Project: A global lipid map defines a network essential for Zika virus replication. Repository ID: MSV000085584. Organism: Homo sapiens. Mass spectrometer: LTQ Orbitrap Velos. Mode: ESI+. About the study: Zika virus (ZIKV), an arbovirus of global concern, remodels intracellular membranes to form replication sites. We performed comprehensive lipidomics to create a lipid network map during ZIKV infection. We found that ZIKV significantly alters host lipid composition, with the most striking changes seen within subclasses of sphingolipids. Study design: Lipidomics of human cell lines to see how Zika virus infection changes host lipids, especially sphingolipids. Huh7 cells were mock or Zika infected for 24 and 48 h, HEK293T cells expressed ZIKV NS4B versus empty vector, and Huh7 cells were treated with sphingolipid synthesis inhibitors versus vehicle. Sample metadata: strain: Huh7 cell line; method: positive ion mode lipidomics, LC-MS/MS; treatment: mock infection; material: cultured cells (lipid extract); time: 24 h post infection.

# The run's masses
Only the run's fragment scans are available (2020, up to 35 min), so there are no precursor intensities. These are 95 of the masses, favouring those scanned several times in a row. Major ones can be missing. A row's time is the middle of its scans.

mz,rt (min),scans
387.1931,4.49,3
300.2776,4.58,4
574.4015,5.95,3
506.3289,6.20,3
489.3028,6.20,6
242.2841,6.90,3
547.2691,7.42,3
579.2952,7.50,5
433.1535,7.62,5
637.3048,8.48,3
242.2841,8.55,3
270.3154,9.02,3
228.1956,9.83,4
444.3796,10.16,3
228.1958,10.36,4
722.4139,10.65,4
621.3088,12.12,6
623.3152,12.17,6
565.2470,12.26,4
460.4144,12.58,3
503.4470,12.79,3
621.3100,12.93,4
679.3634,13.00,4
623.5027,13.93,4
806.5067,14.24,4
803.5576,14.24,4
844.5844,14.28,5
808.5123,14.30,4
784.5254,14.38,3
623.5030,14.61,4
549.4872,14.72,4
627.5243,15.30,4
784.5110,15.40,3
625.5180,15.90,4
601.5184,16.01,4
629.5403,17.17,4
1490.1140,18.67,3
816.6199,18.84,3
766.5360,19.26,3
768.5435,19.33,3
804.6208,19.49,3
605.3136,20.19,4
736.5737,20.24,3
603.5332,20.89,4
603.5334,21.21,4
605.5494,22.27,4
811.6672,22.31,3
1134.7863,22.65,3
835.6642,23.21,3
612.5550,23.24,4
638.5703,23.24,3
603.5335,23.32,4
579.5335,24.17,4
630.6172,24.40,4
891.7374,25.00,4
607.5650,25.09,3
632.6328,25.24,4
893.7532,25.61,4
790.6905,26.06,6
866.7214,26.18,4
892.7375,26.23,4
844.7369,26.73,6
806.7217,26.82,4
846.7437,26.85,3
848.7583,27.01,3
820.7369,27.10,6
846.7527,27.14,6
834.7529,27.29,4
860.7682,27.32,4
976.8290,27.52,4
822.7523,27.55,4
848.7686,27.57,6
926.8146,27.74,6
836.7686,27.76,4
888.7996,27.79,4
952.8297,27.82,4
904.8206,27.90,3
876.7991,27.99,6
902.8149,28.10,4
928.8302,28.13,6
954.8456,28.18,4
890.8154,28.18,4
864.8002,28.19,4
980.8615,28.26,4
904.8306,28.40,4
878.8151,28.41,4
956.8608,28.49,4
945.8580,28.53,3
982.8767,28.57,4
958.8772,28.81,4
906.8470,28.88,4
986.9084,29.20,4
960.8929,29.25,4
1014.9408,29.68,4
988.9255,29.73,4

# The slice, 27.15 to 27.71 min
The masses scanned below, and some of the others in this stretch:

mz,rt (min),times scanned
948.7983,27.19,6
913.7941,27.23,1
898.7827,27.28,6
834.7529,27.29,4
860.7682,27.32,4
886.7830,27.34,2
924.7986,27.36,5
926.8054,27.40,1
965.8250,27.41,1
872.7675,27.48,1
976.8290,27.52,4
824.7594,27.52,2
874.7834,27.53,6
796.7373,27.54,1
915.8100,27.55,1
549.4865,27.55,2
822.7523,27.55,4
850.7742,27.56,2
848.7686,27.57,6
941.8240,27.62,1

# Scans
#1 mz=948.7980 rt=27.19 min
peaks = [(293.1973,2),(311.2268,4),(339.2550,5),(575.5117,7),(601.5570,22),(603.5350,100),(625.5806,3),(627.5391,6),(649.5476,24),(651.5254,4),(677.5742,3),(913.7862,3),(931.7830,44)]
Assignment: Ion C61H106NO6+, likely [M+NH4]+ of C61H102O6; structure open. A better scan would help confirm this.
Fragment ions:
  601.5570 = C40H73O3+
  603.5350 = C39H71O4+

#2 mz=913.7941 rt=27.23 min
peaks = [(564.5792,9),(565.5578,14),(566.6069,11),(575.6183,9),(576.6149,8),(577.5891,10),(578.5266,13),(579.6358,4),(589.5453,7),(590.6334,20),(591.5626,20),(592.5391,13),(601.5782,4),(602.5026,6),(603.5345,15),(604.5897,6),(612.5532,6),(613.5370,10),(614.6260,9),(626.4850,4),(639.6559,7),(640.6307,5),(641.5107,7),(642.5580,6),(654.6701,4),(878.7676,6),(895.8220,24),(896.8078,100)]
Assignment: Best ion formula, uncertain: C57H105N2O6+. This ion alone may not settle the call.

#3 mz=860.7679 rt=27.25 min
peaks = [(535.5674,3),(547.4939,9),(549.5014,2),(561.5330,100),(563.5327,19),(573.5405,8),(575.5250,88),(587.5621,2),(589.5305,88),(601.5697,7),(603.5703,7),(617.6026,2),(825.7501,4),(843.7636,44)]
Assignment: Ion formula C54H102NO6+; adduct and structure open. A better scan would help confirm this.

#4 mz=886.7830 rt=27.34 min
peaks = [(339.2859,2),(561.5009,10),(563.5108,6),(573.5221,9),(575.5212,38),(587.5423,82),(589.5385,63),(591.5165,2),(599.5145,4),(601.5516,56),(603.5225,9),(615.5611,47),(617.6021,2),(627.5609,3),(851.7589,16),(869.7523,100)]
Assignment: Best ion formula, uncertain: C56H104NO6+.

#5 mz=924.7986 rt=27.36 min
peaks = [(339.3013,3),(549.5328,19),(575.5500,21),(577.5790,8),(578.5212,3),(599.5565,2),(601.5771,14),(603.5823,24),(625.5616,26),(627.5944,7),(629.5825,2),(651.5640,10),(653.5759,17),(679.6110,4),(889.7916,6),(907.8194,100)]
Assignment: Best ion formula, uncertain: C59H106NO6+. A better scan would help confirm this.

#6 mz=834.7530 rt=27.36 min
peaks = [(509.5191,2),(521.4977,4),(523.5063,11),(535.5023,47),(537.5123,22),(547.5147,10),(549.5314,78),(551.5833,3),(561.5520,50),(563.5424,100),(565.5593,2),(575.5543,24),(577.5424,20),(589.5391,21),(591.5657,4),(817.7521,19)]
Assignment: Best ion formula, uncertain: C52H100NO6+.

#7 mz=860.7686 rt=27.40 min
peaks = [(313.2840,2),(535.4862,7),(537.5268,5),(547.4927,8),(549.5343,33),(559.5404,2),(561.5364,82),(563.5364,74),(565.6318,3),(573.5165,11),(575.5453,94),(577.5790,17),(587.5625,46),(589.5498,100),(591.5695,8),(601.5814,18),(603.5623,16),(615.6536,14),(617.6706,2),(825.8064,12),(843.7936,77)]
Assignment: Best ion formula, uncertain: C54H102NO6+.

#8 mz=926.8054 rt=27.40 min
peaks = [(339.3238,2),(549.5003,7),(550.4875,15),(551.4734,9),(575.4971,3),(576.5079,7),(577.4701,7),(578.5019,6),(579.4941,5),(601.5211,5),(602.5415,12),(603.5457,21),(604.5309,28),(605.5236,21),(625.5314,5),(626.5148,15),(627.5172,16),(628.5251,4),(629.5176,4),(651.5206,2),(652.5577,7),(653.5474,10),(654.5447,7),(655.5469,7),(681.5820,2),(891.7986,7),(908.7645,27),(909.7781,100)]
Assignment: Best ion formula, uncertain: C59H106NO6+. What was isolated is the M+2 isotope of that ion.

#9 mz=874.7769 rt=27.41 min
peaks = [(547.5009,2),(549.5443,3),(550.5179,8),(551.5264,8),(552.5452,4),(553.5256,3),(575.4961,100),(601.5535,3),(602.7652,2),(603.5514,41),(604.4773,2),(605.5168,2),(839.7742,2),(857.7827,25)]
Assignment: Best ion formula, uncertain: C55H102NO6+. What was isolated is the M+2 isotope of that ion.

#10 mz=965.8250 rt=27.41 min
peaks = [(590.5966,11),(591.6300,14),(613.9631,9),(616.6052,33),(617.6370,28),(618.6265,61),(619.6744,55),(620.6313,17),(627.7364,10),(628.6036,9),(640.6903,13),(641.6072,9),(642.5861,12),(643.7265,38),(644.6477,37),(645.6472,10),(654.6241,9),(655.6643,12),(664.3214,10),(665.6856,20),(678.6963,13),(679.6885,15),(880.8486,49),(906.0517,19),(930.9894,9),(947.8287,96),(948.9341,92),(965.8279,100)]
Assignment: Best ion formula, uncertain: C61H109N2O6+. This ion alone may not settle the call.

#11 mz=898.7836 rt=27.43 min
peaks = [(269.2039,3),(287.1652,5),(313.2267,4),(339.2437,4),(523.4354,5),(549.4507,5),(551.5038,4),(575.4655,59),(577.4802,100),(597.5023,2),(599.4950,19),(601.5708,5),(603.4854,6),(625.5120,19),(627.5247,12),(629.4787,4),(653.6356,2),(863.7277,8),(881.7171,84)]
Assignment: Best ion formula, uncertain: C57H104NO6+.
Fragment ions:
  287.1652 = C18H23O3+
  523.4354 = C32H59O5+
  549.4507 = C34H61O5+
  575.4655 = C36H63O5+
  577.4802 = C36H65O5+

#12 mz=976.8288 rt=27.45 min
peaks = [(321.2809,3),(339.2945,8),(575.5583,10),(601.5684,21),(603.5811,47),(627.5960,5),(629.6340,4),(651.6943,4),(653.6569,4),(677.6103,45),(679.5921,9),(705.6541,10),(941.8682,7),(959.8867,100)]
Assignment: Ion formula C63H110NO6+; adduct and structure open. A better scan would help confirm this.

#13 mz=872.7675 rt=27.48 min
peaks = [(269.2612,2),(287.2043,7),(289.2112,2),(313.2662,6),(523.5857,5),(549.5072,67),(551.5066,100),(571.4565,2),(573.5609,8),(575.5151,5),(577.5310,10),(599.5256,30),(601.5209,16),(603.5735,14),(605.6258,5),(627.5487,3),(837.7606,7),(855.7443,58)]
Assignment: Best ion formula, uncertain: C55H102NO6+. A better scan would help confirm this.
Fragment ions:
  551.5066 = C38H65NO+•
  573.5609 = C39H73O2+
  599.5256 = C36H71O6+
  601.5209 = C39H69O4+
  855.7443 = C55H99O6+ loss of NH3

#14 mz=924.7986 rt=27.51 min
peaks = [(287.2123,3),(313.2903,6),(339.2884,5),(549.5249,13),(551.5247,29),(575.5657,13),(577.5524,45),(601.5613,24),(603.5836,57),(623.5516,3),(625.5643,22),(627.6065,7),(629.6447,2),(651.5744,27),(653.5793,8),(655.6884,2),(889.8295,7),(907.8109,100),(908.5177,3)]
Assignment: Best ion formula, uncertain: C59H106NO6+.

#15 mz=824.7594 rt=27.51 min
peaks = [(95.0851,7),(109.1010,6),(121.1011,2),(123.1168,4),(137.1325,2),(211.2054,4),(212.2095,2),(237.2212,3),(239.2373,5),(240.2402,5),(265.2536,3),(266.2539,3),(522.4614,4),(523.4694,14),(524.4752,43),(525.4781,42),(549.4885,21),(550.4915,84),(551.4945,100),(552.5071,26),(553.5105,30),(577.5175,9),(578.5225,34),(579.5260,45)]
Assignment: Ion formula C51H100NO6+; adduct and structure open. What was isolated is the M+2 isotope of that ion.

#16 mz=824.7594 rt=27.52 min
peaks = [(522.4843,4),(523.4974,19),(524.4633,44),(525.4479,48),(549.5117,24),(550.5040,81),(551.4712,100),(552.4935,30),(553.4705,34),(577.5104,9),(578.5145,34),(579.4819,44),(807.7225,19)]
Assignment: Best ion formula, uncertain: C51H100NO6+. What was isolated is the M+2 isotope of that ion.

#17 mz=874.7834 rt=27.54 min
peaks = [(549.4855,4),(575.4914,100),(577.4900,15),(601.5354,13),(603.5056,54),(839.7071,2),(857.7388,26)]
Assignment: Best ion formula, uncertain: C55H104NO6+.

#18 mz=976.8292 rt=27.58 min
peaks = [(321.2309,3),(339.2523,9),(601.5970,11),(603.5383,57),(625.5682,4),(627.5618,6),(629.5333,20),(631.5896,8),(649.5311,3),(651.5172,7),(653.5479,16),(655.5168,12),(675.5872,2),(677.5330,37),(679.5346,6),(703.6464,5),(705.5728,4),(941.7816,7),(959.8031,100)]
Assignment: Best ion formula, uncertain: C63H110NO6+. Class: Glycerolipids.
Fragment ions:
  339.2523 = C20H35O4+
  603.5383 = C42H69NO+•
  653.5479 = C43H73O4+
  655.5168 = C41H69NO5+•
  959.8031 = C63H107O6+ loss of NH3

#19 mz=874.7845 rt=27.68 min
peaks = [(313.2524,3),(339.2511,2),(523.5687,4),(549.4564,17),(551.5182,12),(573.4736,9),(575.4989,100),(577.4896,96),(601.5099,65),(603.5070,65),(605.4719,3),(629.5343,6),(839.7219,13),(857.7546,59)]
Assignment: Ion formula C55H104NO6+; adduct and structure open.

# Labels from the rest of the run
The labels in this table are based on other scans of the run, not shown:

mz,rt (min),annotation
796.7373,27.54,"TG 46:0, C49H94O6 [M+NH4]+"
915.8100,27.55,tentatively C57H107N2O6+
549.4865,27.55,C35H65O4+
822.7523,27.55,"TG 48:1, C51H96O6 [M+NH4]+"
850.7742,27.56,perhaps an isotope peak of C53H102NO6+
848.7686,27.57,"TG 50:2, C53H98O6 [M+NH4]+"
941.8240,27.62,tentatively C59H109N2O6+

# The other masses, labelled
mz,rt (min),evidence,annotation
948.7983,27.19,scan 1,probably C61H102O6 [M+NH4]+
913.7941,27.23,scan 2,tentatively C57H105N2O6+
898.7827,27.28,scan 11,tentatively C57H104NO6+
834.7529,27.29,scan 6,tentatively C52H100NO6+
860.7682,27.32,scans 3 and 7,probably C54H102NO6+
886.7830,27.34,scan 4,tentatively C56H104NO6+
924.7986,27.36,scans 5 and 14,tentatively C59H106NO6+
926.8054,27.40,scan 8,perhaps an isotope peak of C59H106NO6+
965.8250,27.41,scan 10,tentatively C61H109N2O6+
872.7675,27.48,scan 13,tentatively C55H102NO6+
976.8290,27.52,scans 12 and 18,probably C63H110NO6+
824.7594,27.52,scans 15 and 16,perhaps an isotope peak of C51H100NO6+
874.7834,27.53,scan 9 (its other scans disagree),perhaps an isotope peak of C55H102NO6+